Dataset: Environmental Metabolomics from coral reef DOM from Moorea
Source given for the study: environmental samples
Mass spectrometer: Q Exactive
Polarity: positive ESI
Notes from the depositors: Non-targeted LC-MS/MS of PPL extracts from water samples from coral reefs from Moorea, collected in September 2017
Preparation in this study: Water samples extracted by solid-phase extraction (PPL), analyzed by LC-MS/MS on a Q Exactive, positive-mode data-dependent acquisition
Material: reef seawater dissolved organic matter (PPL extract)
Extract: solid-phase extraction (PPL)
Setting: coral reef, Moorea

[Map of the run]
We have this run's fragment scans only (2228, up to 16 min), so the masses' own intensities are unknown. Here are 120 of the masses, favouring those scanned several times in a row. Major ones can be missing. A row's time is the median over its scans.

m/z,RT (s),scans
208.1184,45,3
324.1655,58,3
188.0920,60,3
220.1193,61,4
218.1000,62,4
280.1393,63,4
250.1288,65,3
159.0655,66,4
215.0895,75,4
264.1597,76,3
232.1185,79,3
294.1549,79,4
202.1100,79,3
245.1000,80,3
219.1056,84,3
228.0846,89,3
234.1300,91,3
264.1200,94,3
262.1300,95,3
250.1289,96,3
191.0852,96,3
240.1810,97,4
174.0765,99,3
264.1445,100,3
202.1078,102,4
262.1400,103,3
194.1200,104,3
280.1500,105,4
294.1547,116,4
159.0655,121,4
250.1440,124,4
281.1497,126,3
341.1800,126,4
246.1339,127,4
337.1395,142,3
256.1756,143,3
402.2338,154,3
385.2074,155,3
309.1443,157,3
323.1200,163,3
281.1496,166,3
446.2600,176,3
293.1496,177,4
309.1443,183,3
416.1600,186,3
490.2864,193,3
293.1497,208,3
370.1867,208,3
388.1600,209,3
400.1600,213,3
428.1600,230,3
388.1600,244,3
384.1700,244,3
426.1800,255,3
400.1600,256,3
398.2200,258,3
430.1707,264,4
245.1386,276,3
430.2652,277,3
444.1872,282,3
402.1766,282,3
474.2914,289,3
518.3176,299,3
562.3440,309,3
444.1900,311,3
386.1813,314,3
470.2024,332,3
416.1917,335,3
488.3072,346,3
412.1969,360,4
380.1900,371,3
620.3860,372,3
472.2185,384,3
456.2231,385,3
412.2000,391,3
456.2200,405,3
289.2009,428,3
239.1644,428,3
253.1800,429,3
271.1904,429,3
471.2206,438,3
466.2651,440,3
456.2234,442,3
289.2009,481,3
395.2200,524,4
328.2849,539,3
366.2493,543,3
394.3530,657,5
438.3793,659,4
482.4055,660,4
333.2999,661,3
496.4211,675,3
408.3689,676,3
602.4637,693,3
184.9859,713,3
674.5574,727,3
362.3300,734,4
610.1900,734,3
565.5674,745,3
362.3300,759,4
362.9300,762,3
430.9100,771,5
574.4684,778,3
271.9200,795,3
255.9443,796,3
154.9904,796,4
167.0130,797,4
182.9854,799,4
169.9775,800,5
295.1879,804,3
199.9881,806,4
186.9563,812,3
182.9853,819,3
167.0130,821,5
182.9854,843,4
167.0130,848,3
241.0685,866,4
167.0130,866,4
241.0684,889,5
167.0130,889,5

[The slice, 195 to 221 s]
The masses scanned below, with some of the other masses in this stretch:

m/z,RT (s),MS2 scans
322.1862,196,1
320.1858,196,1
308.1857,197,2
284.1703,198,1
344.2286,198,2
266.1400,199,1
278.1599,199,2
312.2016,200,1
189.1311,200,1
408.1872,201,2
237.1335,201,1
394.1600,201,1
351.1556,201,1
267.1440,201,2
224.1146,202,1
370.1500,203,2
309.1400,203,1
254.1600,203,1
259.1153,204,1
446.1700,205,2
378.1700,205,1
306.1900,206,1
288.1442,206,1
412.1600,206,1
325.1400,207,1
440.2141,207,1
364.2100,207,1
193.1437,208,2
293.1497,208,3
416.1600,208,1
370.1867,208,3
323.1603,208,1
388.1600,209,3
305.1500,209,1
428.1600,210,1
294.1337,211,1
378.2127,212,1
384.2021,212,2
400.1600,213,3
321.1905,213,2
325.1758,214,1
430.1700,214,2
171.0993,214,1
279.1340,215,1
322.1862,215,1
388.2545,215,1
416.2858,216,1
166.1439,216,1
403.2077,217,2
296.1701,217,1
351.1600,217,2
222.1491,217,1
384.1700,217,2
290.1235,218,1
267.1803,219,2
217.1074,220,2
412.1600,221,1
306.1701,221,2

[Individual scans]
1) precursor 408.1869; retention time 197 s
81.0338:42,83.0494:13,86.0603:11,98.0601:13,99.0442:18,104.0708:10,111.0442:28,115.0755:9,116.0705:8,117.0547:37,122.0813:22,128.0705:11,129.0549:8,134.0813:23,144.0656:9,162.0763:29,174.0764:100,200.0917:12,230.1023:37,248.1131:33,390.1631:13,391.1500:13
Precursor ion composition C17H30NO10+; no structure assigned.
Fragment ions:
- 81.0338 C5H5O+
- 83.0494 C5H7O+
- 99.0442 C5H7O2+
- 111.0442 C6H7O2+
- 115.0755 C6H11O2+
- 117.0547 C5H9O3+
- 129.0549 C6H9O3+
- 162.0763 C6H12NO4+
- 174.0764 C7H12NO4+
- 200.0917 C9H14NO4+
- 230.1023 C10H16NO5+
- 248.1131 C10H18NO6+

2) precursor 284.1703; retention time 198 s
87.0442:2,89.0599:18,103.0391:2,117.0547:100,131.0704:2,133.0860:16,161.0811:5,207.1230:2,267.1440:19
Tentatively COC(=O)COCCOCCOCCOCCO (C11H22O7, [M+NH4]+).
Ranked candidates for C11H22O7 [M+NH4]+:
- COC(=O)COCCOCCOCCOCCO, p=0.69
- something else, p=0.31
Fragment ions:
- 89.0599 C4H9O2+
- 117.0547 C5H9O3+
- 133.0860 C6H13O3+
- 267.1440 C11H23O7+ (loss of NH3)

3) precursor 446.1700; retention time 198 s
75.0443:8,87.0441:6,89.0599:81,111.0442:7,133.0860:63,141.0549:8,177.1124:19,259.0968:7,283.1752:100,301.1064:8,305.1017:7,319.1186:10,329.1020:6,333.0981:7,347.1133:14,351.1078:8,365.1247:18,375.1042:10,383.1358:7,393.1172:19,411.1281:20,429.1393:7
Small ions: 141.0549 C7H9O3+, 133.0860 C6H13O3+, 111.0442 C6H7O2+, 89.0599 C4H9O2+, 87.0441 C4H7O2+, 75.0443 C3H7O2+. Often a marker: 133.0860 (polyethylene glycol unit), 89.0599 (polyethylene glycol unit); isomers are possible. No formula scored well. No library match.

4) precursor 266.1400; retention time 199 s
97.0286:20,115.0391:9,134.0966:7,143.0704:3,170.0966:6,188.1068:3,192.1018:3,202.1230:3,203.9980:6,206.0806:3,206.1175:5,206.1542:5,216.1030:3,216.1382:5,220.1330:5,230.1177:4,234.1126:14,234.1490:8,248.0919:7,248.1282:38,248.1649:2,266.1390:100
The ion is C14H20NO4+.
Fragment ions:
- 97.0286 C5H5O2+
- 115.0391 C5H7O3+
- 134.0966 C9H12N+
- 143.0704 C7H11O3+
- 170.0966 C12H12N+
- 188.1068 C12H14NO+ (loss of C2H6O3)
- 192.1018 C11H14NO2+ (loss of C3H6O2)
- 202.1230 C13H16NO+ (loss of CH2O2 + H2O)
- 206.0806 C11H12NO3+ (loss of C3H8O)
- 206.1175 C12H16NO2+ (loss of C2H4O2)
- 216.1030 C13H14NO2+
- 220.1330 C13H18NO2+ (loss of CH2O2)
- 230.1177 C14H16NO2+ (loss of 2 H2O)
- 234.1126 C13H16NO3+ (loss of CH4O)
- 248.1282 C14H18NO3+ (loss of H2O)
- 266.1390 C14H20NO4+ (precursor)

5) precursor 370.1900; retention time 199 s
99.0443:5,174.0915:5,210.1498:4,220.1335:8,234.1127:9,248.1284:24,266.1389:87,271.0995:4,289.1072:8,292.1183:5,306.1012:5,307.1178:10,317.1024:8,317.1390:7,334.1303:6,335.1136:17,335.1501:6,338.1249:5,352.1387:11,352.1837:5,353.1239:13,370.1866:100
Likely metal adduct ion.

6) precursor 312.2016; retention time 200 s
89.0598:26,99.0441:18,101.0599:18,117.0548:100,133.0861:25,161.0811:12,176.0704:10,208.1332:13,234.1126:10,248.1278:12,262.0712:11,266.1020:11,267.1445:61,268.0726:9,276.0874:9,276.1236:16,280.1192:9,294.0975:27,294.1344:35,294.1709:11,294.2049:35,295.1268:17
Ion C13H30NO7+, likely [M+NH4]+ of C13H26O7; structure open.
Fragment ions:
- 89.0598 C4H9O2+
- 99.0441 C5H7O2+
- 101.0599 C5H9O2+
- 117.0548 C5H9O3+
- 133.0861 C6H13O3+
- 161.0811 C7H13O4+
- 208.1332 C12H18NO2+
- 267.1445 C11H23O7+ (loss of C2H7N)

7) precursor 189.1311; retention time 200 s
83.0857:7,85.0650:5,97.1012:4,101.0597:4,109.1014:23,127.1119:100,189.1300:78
The ion is C10H21OS+.
Ranked candidates for C10H21OS [M]+:
- CC(=O)CCCCCC[S+](C)C (in silico), p=0.11
- something else, p=0.89
Fragment ions:
- 83.0857 C6H11+
- 85.0650 C5H9O+
- 109.1014 C8H13+
- 127.1119 C8H15O+ (loss of C2H6S)
- 189.1300 C10H21OS+ (precursor)

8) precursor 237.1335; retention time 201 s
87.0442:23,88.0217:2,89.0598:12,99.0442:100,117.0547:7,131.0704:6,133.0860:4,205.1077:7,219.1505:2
Ion C10H21O6+, likely [M+H]+ of C10H20O6; structure open.
Ranked candidates for C10H20O6 [M+H]+:
- methyl 3-[2-[2-(2-hydroxyethoxy)ethoxy]ethoxy]propanoate, COC(=O)CCOCCOCCOCCO, p=0.07
- COCCOC(=O)CCOCCOCCO (in silico), p=0.04
- something else, p=0.89
Fragment ions:
- 87.0442 C4H7O2+
- 89.0598 C4H9O2+
- 99.0442 C5H7O2+
- 117.0547 C5H9O3+
- 131.0704 C6H11O3+
- 205.1077 C9H17O5+ (loss of CH4O)

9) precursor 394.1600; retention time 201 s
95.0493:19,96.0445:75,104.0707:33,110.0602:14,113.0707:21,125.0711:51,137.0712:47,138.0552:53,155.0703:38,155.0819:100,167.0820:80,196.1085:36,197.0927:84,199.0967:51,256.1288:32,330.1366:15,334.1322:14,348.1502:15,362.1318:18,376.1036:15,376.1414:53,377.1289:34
Tentative composition C18H24N3O7+.
Fragment ions:
- 95.0493 C6H7O+
- 96.0445 C5H6NO+
- 104.0707 C4H10NO2+
- 110.0602 C6H8NO+
- 113.0707 C5H9N2O+
- 125.0711 C6H9N2O+
- 137.0712 C7H9N2O+
- 138.0552 C7H8NO2+
- 155.0703 C8H11O3+
- 155.0819 C7H11N2O2+
- 167.0820 C8H11N2O2+
- 196.1085 C9H14N3O2+
- 197.0927 C9H13N2O3+
- 199.0967 C10H15O4+
- 256.1288 C11H18N3O4+

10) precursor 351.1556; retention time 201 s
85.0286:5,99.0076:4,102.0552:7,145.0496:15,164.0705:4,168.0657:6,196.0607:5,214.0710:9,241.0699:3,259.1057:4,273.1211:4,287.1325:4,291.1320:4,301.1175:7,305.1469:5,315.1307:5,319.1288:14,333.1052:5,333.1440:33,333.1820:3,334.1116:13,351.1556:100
The ion is C17H23N2O6+.
Fragment ions:
- 85.0286 C4H5O2+
- 99.0076 C4H3O3+
- 102.0552 C4H8NO2+
- 145.0496 C6H9O4+
- 164.0705 C9H10NO2+
- 168.0657 C8H10NO3+
- 196.0607 C9H10NO4+
- 214.0710 C9H12NO5+
- 241.0699 C11H13O6+
- 259.1057 C11H17NO6+•
- 273.1211 C12H19NO6+•
- 301.1175 C16H17N2O4+
- 319.1288 C16H19N2O5+ (loss of CH4O)
- 333.1440 C17H21N2O5+ (loss of H2O)
- 351.1556 C17H23N2O6+ (precursor)

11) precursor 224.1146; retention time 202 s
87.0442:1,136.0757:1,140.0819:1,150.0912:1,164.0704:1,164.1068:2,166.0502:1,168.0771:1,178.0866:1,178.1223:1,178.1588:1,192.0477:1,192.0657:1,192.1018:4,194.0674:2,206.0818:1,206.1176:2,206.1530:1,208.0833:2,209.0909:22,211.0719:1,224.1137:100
Ion C9H14N5O2+, likely [M+H]+ of C9H13N5O2; structure open.
Fragment ions:
- 140.0819 C6H10N3O+ (loss of C3H4N2O)
- 168.0771 C7H10N3O2+ (loss of C2H4N2)
- 194.0674 C7H8N5O2+ (loss of C2H6)
- 208.0833 C8H10N5O2+ (loss of CH4)
- 209.0909 C8H11N5O2+•
- 224.1137 C9H14N5O2+ (precursor)

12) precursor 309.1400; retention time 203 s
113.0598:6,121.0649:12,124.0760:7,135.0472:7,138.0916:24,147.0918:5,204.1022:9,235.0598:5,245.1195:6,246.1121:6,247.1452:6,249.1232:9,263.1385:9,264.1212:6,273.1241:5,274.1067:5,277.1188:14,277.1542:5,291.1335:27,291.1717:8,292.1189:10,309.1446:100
Likely metal adduct ion.

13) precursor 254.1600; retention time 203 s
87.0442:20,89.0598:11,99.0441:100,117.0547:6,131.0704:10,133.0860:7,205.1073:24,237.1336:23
Elutes with scan 8, and together they fit one molecule, C10H20O6, as [M+H]+ there and [M+NH4]+ here. That would make the ion C10H24NO6+.
Fragment ions:
- 87.0442 C4H7O2+
- 89.0598 C4H9O2+
- 99.0441 C5H7O2+
- 117.0547 C5H9O3+
- 131.0704 C6H11O3+
- 133.0860 C6H13O3+
- 205.1073 C9H17O5+
- 237.1336 C10H21O6+ (loss of NH3)

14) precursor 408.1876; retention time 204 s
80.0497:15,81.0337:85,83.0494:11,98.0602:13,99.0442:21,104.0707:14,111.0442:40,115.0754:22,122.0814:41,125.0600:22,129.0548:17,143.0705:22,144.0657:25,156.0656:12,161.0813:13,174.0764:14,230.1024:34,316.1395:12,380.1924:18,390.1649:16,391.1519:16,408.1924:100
Precursor loses CO to 380.1924. Tentative formulas, best first: C17H30NO10+ 0.84. Under C17H30NO10+: fragment formulas: 380.1924 C16H30NO9+, 316.1395 C14H22NO7+, 230.1024 C10H16NO5+, 174.0764 C7H12NO4+, 161.0813 C7H13O4+, 156.0656 C7H10NO3+, 143.0705 C7H11O3+, 129.0548 C6H9O3+, 125.0600 C7H9O2+, 115.0754 C6H11O2+, 111.0442 C6H7O2+, 99.0442 C5H7O2+, 83.0494 C5H7O+, 81.0337 C5H5O+. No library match.

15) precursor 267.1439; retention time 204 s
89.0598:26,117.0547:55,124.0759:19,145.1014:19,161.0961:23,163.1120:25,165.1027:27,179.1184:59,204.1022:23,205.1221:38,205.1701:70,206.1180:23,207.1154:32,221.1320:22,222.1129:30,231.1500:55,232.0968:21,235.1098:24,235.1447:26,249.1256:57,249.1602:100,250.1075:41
Comes out with scan 2, and the two masses fit one molecule, C11H22O7, as [M+NH4]+ there and [M+H]+ here. That would make the ion C11H23O7+.

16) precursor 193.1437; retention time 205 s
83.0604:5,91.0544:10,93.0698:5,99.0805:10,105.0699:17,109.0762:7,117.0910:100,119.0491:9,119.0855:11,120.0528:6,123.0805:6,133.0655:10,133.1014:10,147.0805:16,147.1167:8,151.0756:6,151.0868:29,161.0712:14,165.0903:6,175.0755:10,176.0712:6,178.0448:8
Ion C9H21O4+, likely [M+H]+ of C9H20O4; structure open.
Fragment ions:
- 91.0544 C7H7+
- 93.0698 C7H9+
- 99.0805 C6H11O+
- 105.0699 C8H9+
- 117.0910 C6H13O2+ (loss of C3H8O2)
- 123.0805 C8H11O+

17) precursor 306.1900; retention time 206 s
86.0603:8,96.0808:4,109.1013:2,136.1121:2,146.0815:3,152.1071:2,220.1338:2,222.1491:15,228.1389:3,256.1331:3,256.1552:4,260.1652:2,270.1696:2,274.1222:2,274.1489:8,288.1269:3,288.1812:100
Ion C14H28NO6+, likely [M+H]+ of C14H27NO6; structure open.
Fragment ions:
- 86.0603 C4H8NO+
- 96.0808 C6H10N+
- 222.1491 C13H20NO2+
- 288.1812 C14H26NO5+ (loss of H2O)

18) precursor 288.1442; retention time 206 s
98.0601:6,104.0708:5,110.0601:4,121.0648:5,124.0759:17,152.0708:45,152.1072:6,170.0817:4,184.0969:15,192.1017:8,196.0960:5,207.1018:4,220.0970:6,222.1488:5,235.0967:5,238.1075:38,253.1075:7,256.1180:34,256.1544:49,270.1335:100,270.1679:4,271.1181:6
The ion is C13H22NO6+.
Fragment ions:
- 98.0601 C5H8NO+
- 104.0708 C4H10NO2+
- 110.0601 C6H8NO+
- 121.0648 C8H9O+
- 124.0759 C7H10NO+
- 152.0708 C8H10NO2+
- 152.1072 C9H14NO+
- 170.0817 C8H12NO3+
- 184.0969 C9H14NO3+
- 192.1017 C11H14NO2+
- 207.1018 C12H15O3+
- 220.0970 C12H14NO3+
- 235.0967 C13H15O4+ (loss of 2 H2O + NH3)
- 238.1075 C12H16NO4+
- 253.1075 C13H17O5+ (loss of H2O + NH3)
- 256.1180 C12H18NO5+ (loss of CH4O)
- 270.1335 C13H20NO5+ (loss of H2O)
- 271.1181 C13H19O6+ (loss of NH3)

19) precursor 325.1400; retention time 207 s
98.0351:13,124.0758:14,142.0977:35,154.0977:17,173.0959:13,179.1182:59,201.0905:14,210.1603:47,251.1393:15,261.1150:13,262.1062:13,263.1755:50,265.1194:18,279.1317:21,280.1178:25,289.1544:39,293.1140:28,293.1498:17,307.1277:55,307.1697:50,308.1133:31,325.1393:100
Tentative composition C15H21N2O6+. This scan alone may not settle the call.

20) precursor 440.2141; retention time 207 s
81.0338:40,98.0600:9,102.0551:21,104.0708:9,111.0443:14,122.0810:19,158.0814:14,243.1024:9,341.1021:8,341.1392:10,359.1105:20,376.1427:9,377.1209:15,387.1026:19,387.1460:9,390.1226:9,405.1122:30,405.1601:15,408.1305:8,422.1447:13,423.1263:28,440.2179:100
Small ions: 158.0814 C7H12NO3+, 122.0810 C4H12NO3+, 111.0443 C6H7O2+, 104.0708 C4H10NO2+, 102.0551 C4H8NO2+, 98.0600 C5H8NO+, 81.0338 C5H5O+. No formula scored well. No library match.

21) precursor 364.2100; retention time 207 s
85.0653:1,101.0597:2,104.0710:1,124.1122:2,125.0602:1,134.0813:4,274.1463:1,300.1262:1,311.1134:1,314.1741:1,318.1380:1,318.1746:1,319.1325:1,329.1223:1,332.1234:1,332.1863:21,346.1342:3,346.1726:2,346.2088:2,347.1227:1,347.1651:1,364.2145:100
Small ions: 134.0813 C5H12NO3+, 124.1122 C8H14N+, 101.0597 C5H9O2+, 85.0653 C5H9O+. No formula scored well. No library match.

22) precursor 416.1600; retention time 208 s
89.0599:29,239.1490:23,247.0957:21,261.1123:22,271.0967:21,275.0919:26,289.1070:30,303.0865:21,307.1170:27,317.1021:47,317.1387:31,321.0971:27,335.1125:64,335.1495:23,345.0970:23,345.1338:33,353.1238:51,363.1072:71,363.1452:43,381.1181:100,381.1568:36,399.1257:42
Small ions: 89.0599 C4H9O2+. Often a marker: 89.0599 (polyethylene glycol unit); isomers are possible. No formula scored well. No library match.

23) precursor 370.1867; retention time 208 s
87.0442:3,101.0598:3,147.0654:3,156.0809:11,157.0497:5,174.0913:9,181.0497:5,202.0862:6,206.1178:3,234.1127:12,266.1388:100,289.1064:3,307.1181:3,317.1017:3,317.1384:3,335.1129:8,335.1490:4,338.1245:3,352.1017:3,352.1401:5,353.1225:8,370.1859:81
Tentative composition C18H28NO7+. This scan alone may not settle the call.
Fragment ions:
- 156.0809 C11H10N+
- 157.0497 C7H9O4+
- 174.0913 C11H12NO+
- 181.0497 C9H9O4+
- 202.0862 C12H12NO2+
- 234.1127 C13H16NO3+
- 266.1388 C14H20NO4+
- 370.1859 C18H28NO7+ (precursor)

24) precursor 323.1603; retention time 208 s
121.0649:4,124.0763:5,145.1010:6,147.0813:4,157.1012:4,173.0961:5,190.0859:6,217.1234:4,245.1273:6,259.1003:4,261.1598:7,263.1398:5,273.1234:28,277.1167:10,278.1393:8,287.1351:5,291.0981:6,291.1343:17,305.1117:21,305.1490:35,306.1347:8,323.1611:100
Tentative composition C16H23N2O5+.
Fragment ions:
- 121.0649 C8H9O+
- 124.0763 C7H10NO+
- 145.1010 C11H13+
- 147.0813 C10H11O+
- 157.1012 C12H13+
- 173.0961 C12H13O+
- 190.0859 C11H12NO2+
- 217.1234 C14H17O2+
- 261.1598 C15H21N2O2+ (loss of CH2O3)
- 263.1398 C14H19N2O3+ (loss of C2H4O2)
- 273.1234 C15H17N2O3+
- 278.1393 C15H20NO4+ (loss of CH3NO)
- 291.1343 C15H19N2O4+ (loss of CH4O)
- 305.1490 C16H21N2O4+ (loss of H2O)
- 306.1347 C16H20NO5+ (loss of NH3)
- 323.1611 C16H23N2O5+ (precursor)

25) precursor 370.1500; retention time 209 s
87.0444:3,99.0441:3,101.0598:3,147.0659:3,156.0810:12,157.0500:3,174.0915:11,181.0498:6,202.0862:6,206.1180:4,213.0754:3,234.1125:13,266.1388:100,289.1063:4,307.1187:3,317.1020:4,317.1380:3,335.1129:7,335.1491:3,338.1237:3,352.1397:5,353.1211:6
The ion is C17H24NO8+.
Fragment ions:
- 156.0810 C11H10N+
- 174.0915 C11H12NO+
- 181.0498 C9H9O4+
- 202.0862 C12H12NO2+
- 234.1125 C13H16NO3+
- 266.1388 C14H20NO4+
- 317.1020 C17H17O6+ (loss of 2 H2O + NH3)
- 335.1129 C17H19O7+ (loss of H2O + NH3)
- 352.1397 C17H22NO7+ (loss of H2O)

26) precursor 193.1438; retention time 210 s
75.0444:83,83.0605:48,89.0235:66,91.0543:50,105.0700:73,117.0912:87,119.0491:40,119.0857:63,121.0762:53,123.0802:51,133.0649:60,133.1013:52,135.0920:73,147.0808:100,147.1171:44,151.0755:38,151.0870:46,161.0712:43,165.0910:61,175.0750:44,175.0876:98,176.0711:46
The ion is C9H21O4+. This scan alone may not settle the call.

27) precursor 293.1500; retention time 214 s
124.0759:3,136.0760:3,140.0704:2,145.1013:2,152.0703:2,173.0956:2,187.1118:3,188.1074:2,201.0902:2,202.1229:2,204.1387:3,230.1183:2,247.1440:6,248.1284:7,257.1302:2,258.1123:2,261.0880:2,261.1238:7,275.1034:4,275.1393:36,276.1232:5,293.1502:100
The ion is C15H21N2O4+.
Fragment ions:
- 124.0759 C7H10NO+
- 136.0760 C8H10NO+
- 140.0704 C7H10NO2+
- 145.1013 C11H13+
- 152.0703 C8H10NO2+
- 173.0956 C12H13O+
- 187.1118 C13H15O+
- 188.1074 C12H14NO+
- 202.1229 C13H16NO+ (loss of C2H5NO3)
- 204.1387 C13H18NO+ (loss of C2H3NO3)
- 230.1183 C14H16NO2+ (loss of CH5NO2)
- 247.1440 C14H19N2O2+ (loss of CH2O2)
- 248.1284 C14H18NO3+ (loss of CH3NO)
- 258.1123 C15H16NO3+ (loss of H2O + NH3)
- 261.1238 C14H17N2O3+ (loss of CH4O)
- 275.1393 C15H19N2O3+ (loss of H2O)
- 276.1232 C15H18NO4+ (loss of NH3)
- 293.1502 C15H21N2O4+ (precursor)

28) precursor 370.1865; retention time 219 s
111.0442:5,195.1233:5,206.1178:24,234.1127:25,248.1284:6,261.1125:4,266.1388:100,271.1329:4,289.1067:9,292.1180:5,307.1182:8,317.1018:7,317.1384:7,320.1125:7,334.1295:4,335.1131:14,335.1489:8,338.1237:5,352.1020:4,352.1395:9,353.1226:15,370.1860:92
Likely metal adduct ion.

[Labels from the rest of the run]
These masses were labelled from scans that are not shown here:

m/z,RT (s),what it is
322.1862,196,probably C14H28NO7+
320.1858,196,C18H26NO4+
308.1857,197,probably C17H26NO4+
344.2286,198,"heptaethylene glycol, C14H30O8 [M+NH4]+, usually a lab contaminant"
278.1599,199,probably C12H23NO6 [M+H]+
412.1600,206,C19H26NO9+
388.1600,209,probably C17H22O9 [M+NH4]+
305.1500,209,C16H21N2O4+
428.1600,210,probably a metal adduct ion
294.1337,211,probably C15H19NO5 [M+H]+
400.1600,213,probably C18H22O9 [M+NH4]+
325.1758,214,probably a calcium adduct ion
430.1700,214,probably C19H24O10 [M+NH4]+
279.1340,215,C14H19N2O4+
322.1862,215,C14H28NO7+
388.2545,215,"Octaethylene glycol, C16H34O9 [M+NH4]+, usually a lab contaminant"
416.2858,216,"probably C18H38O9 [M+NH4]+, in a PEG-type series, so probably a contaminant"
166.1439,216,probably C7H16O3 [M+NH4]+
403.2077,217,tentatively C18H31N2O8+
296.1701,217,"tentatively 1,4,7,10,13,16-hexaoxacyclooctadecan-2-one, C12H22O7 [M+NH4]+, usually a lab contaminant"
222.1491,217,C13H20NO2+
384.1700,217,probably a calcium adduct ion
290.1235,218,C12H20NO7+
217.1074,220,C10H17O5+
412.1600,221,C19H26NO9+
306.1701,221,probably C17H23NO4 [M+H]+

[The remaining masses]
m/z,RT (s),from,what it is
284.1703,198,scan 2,"tentatively COC(=O)COCCOCCOCCOCCO, C11H22O7 [M+NH4]+, usually a lab contaminant"
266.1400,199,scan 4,C14H20NO4+
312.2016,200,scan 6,probably C13H26O7 [M+NH4]+
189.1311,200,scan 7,C10H21OS+
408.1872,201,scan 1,C17H30NO10+
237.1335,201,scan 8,probably C10H20O6 [M+H]+
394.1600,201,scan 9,tentatively C18H24N3O7+
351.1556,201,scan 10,C17H23N2O6+
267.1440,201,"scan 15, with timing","probably [M+H]+ of the molecule that gives 284.1703 (tentatively COC(=O)COCCOCCOCCOCCO), usually a lab contaminant"
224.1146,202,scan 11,probably C9H13N5O2 [M+H]+
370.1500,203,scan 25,C17H24NO8+
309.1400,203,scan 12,probably a metal adduct ion
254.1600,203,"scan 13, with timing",probably [M+NH4]+ of the molecule that gives 237.1335 (C10H20O6)
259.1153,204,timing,probably [M+Na]+ of the molecule that gives 237.1335 (C10H20O6)
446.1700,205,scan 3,not assigned
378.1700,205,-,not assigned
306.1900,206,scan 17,probably C14H27NO6 [M+H]+
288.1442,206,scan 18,C13H22NO6+
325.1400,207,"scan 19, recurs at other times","tentatively C15H21N2O6+ (perhaps background, or a peak's tail)"
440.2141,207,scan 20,not assigned
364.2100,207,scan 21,not assigned
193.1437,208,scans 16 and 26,probably C9H20O4 [M+H]+
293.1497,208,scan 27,C15H21N2O4+
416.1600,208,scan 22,not assigned
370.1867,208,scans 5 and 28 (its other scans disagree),probably a metal adduct ion
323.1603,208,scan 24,tentatively C16H23N2O5+
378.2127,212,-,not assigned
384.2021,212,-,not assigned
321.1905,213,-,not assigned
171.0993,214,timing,probably [M+Na]+ of the molecule that gives 166.1439 (C7H16O3)
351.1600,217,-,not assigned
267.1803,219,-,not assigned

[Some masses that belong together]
- At 198 s, 2 masses probably come from one molecule, tentatively COC(=O)COCCOCCOCCOCCO (C11H22O7), usually a lab contaminant: 284.1703 [M+NH4]+ and 267.1440 [M+H]+.
- At 201 s, 3 masses probably come from one molecule, C10H20O6: 237.1335 [M+H]+, 259.1153 [M+Na]+ and 254.1600 [M+NH4]+.
- At 216 s, 2 masses probably come from one molecule, C7H16O3: 166.1439 [M+NH4]+ and 171.0993 [M+Na]+.